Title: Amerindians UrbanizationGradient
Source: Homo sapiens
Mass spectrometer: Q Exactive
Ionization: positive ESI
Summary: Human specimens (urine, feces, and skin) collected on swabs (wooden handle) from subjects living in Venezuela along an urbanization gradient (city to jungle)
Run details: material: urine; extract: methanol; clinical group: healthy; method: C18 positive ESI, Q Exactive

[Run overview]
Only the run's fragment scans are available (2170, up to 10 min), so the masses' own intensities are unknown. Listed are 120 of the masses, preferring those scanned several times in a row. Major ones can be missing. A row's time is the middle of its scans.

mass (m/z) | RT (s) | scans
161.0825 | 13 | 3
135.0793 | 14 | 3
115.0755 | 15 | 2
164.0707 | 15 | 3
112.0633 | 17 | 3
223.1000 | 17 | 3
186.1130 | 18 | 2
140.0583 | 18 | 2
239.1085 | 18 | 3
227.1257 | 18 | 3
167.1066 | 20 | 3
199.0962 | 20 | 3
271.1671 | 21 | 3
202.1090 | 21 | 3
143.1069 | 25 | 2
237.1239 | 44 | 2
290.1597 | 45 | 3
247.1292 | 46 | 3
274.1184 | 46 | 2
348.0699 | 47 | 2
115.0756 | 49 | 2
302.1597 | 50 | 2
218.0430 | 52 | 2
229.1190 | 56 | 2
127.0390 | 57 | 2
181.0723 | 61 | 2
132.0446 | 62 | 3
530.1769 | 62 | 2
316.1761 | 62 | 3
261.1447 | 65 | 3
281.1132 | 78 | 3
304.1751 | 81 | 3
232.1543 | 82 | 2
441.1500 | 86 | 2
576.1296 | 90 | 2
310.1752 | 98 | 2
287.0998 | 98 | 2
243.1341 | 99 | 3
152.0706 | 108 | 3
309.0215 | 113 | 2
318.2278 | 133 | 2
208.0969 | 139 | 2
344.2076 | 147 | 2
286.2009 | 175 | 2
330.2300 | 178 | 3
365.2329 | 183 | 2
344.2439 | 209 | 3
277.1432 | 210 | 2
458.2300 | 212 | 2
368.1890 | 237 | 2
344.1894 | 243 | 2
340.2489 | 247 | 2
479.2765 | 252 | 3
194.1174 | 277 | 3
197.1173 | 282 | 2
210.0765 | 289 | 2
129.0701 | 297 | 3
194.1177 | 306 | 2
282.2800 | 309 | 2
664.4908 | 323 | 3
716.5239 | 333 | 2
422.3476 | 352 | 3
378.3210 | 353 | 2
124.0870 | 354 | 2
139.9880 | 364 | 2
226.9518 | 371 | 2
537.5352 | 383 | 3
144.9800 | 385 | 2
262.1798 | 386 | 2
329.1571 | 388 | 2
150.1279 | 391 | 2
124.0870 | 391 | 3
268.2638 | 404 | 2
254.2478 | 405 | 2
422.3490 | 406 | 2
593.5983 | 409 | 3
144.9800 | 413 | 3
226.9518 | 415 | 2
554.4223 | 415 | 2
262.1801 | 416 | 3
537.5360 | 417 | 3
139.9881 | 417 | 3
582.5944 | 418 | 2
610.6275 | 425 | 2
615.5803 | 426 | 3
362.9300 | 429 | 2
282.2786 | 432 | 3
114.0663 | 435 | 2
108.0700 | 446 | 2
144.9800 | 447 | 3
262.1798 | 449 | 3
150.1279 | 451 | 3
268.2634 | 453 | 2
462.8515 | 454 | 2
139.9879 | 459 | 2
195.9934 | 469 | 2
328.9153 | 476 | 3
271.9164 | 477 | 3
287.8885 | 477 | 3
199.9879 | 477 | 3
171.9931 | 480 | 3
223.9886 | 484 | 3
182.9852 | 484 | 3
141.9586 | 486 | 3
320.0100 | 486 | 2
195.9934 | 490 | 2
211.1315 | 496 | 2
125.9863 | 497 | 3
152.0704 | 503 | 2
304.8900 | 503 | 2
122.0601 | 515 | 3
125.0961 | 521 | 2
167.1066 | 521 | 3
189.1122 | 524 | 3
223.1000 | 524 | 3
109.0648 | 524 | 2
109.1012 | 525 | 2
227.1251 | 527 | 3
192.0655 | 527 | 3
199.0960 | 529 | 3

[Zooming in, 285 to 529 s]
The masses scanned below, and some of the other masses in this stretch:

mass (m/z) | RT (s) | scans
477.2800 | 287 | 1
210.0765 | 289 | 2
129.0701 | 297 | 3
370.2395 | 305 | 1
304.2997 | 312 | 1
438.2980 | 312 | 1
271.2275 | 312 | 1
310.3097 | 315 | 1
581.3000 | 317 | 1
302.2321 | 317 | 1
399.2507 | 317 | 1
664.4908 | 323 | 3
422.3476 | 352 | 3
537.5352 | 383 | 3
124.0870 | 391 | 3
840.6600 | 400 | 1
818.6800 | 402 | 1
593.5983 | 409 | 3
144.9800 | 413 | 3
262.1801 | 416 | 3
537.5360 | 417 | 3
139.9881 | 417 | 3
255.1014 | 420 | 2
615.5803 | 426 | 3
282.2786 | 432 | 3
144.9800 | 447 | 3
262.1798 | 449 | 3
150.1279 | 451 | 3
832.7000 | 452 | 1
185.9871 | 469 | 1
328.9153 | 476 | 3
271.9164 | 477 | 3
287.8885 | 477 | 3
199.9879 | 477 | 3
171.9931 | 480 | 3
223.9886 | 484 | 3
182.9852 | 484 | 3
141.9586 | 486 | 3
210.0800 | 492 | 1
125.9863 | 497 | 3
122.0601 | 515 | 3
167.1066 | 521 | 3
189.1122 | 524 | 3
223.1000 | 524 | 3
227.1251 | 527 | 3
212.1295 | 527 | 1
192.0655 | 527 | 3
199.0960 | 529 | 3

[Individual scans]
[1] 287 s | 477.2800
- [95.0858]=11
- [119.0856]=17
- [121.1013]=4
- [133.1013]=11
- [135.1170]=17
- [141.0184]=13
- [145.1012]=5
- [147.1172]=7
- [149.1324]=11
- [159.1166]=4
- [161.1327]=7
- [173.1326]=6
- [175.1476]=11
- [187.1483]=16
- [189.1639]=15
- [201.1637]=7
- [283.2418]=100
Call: Candidate ion formulas, none certain: C34H37O2+, score 0.59; C22H41N2O9+, score 0.21. Assuming C34H37O2+: fragment formulas: 189.1639 C14H21+, 187.1483 C14H19+, 135.1170 C10H15+, 119.0856 C9H11+.

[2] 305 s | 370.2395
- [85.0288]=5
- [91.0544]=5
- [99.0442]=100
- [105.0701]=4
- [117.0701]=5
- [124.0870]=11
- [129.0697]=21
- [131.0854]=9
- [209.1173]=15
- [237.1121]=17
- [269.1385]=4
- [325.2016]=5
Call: Best ion formula, uncertain: C23H32NO3+. This scan alone may not settle the call.

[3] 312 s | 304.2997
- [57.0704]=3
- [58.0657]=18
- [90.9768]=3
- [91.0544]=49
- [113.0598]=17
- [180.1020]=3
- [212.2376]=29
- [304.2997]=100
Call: Assigned ions: 212.2376 C14H30N+, 91.0544 C7H7+, 58.0657 C3H8N+, 57.0704 C4H9+. [M]+ of C21H38N: Benzododecinium, CCCCCCCCCCCC[N+](C)(C)Cc1ccccc1, or an isomer much like it.

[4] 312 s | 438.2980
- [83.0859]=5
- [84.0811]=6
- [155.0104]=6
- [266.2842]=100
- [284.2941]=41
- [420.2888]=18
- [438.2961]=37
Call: Assigned ions: 284.2941 C18H38NO+, 266.2842 C18H36N+. LPE O-16:1, C21H44NO6P, [M+H]+ (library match).

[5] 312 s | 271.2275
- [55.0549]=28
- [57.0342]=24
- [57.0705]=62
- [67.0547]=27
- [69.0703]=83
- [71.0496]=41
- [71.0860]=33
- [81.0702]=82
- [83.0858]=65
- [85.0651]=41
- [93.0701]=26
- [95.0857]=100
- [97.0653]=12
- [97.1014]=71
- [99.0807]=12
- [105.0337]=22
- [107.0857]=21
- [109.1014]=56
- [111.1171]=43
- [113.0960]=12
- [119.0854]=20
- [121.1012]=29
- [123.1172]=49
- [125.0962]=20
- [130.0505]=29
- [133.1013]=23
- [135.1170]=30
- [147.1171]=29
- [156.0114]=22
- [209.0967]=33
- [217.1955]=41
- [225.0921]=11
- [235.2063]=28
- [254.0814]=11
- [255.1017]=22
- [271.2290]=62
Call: Assigned ions: 97.1014 C7H13+, 95.0857 C7H11+, 83.0858 C6H11+, 81.0702 C6H9+, 69.0703 C5H9+, 57.0705 C4H9+. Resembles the [M+H]+ spectrum of FA 18:2;O (m/z 297.2424); the precursor differs by -C2H2. 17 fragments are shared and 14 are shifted. Likely C16H30O3, observed as [M+H]+. Reads as C2H2 fewer. The formula is firmer than the structure.

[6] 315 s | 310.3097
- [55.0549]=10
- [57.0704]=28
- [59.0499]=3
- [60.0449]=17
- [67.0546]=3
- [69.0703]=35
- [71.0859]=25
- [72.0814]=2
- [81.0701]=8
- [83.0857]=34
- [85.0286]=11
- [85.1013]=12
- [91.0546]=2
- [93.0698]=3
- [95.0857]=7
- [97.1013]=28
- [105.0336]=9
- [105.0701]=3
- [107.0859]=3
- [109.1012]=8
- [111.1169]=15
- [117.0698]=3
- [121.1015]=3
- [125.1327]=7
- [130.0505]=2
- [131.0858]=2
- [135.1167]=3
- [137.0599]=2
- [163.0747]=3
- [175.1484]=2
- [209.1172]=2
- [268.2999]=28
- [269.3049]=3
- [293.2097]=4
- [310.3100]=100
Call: Fragment formulas: 268.2999 C18H38N+, 97.1013 C7H13+, 83.0857 C6H11+, 69.0703 C5H9+. Ion formula C20H40NO+; adduct and structure open.

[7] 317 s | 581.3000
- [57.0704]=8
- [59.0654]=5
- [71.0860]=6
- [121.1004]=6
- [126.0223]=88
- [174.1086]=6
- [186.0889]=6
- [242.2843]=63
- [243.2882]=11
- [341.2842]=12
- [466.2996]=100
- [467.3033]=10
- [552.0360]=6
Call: Small ions: 71.0860 C5H11+, 57.0704 C4H9+.

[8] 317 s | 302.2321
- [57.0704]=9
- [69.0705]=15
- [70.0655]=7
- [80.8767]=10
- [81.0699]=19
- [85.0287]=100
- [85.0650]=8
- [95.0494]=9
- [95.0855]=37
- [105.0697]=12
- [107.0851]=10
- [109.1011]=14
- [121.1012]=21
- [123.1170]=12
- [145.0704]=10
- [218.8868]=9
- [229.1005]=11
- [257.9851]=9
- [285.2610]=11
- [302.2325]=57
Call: Assigned product ions: 95.0855 C7H11+, 85.0287 C4H5O2+. Best ion formula, uncertain: C16H32NO4+.

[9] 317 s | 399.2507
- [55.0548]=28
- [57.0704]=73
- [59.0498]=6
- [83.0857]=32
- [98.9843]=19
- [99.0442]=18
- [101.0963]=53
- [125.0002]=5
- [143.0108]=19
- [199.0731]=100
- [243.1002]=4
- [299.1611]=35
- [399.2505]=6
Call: Assigned product ions: 199.0731 C6H16O5P+, 101.0963 C6H13O+, 57.0704 C4H9+. Best structure, with high confidence: Tri(butoxyethyl)phosphate, CCCCOCCOP(=O)(OCCOCCCC)OCCOCCCC (C18H39O7P, [M+H]+).
Structure candidates for C18H39O7P [M+H]+, most likely first:
  Tri(butoxyethyl)phosphate, CCCCOCCOP(=O)(OCCOCCCC)OCCOCCCC (0.97)
  none of these (0.03)

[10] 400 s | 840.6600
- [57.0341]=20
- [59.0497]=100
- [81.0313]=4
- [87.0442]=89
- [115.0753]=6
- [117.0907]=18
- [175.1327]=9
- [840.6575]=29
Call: Small ions: 87.0442 C4H7O2+, 59.0497 C3H7O+, 57.0341 C3H5O+.

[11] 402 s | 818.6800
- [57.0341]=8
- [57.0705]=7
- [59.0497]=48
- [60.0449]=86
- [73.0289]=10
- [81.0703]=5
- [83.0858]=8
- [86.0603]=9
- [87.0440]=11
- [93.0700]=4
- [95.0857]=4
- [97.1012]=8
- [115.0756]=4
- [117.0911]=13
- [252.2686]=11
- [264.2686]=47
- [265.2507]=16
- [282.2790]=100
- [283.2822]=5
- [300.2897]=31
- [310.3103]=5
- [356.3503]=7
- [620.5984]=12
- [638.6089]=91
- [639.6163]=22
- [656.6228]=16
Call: Small ions: 87.0440 C4H7O2+, 86.0603 C4H8NO+, 73.0289 C3H5O2+, 60.0449 C2H6NO+, 59.0497 C3H7O+.

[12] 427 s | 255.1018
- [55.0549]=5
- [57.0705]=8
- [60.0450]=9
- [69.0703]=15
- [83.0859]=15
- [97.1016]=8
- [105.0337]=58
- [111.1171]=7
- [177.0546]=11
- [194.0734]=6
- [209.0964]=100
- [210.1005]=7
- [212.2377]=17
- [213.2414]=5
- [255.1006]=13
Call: Mass differences fit CH2O2 to 209.0964, C6H6 to 177.0546. [M+H]+ of C16H14O3, probably Ketoprofen, CC(C(=O)O)c1cccc(C(=O)c2ccccc2)c1. Class: Benzene and substituted derivatives.
Structure candidates for C16H14O3 [M+H]+, most likely first:
  Ketoprofen, CC(C(=O)O)c1cccc(C(=O)c2ccccc2)c1 (0.80)
  none of these (0.20)

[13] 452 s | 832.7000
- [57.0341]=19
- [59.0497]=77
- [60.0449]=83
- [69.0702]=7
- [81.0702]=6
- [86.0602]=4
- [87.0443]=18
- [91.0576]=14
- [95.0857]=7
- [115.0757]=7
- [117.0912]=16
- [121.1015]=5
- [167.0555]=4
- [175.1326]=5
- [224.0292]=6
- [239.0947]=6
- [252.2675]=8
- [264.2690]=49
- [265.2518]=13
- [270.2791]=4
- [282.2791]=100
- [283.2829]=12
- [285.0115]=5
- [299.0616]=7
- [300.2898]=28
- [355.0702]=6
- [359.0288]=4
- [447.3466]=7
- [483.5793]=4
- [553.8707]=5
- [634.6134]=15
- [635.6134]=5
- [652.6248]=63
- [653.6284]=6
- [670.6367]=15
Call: Small ions: 117.0912 C6H13O2+, 87.0443 C4H7O2+, 60.0449 C2H6NO+, 59.0497 C3H7O+, 57.0341 C3H5O+.

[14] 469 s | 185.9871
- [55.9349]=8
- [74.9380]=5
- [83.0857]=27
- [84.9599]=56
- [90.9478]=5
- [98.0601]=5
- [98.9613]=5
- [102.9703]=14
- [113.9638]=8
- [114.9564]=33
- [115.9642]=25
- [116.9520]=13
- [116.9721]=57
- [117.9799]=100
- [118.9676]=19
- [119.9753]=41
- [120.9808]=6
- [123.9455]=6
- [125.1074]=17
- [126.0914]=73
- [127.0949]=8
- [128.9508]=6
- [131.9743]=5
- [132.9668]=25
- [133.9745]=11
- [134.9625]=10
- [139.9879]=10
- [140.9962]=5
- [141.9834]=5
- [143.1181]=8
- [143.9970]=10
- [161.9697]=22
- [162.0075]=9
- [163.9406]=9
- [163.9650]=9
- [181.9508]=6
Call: Likely inorganic or metal-containing ion.

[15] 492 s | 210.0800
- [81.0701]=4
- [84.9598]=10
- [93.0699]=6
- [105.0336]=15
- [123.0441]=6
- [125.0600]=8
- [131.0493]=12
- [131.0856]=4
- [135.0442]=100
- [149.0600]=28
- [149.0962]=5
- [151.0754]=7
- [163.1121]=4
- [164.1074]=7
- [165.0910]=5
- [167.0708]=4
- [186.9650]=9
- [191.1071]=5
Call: Small ions: 93.0699 C7H9+.

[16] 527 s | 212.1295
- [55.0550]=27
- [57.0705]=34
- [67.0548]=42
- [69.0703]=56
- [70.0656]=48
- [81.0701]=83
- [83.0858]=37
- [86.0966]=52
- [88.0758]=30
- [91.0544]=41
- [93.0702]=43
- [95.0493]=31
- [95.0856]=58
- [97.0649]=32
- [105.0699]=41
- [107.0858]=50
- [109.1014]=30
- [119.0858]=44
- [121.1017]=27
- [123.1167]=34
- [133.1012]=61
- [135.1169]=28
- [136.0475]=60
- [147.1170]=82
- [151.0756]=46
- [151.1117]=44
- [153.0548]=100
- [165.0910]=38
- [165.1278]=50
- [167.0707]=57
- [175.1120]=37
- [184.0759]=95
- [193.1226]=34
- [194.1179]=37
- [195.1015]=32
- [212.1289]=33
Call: Mass differences fit H2O to 194.1179, C2H7N to 167.0707, C5H7NO3 to 83.0858. Small ions: 147.1170 C11H15+, 133.1012 C10H13+, 95.0856 C7H11+, 81.0701 C6H9+, 69.0703 C5H9+.

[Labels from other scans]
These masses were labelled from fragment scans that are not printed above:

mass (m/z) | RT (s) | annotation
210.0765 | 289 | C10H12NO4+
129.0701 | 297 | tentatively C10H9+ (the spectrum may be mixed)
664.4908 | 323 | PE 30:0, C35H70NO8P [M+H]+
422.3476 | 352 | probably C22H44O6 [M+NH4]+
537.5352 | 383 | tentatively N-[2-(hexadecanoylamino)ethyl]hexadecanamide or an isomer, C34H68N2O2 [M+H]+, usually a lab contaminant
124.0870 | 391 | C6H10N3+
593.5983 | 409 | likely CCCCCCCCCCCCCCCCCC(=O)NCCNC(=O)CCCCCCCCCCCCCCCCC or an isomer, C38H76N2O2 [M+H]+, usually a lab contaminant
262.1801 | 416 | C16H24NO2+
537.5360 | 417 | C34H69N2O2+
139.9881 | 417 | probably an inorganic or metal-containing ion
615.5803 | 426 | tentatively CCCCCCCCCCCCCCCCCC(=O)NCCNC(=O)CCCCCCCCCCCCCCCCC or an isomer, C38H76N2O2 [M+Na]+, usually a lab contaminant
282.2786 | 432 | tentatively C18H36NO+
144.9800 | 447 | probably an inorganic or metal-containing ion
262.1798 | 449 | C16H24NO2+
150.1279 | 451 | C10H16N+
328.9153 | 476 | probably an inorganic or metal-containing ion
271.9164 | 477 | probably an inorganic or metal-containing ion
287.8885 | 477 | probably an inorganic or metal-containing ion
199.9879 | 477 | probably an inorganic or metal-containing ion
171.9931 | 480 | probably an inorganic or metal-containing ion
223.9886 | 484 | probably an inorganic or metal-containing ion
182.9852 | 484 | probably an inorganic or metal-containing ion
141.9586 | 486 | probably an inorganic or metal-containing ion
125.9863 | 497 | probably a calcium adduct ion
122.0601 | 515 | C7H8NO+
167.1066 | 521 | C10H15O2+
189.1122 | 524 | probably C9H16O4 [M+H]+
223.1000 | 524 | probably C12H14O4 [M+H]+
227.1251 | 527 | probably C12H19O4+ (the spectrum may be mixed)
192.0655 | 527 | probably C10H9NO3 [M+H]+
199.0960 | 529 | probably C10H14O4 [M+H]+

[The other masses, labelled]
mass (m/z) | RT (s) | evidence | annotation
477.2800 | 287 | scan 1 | unknown
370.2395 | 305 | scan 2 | tentatively C23H32NO3+
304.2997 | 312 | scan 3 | Benzododecinium or an isomer, C21H38N [M]+, usually a lab contaminant
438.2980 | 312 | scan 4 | putatively LPE O-16:1, C21H44NO6P [M+H]+
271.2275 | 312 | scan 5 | probably C16H30O3 [M+H]+
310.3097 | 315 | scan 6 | C20H40NO+
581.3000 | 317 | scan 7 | unknown
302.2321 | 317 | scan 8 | tentatively C16H32NO4+
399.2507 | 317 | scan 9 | Tri(butoxyethyl)phosphate, C18H39O7P [M+H]+, usually a lab contaminant
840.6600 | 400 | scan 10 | unknown
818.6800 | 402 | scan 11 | unknown
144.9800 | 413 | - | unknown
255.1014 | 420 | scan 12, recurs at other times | likely Ketoprofen, C16H14O3 [M+H]+ (perhaps background, or a peak's tail)
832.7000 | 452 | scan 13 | unknown
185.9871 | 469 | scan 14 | probably an inorganic or metal-containing ion
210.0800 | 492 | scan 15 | unknown
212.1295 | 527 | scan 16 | unknown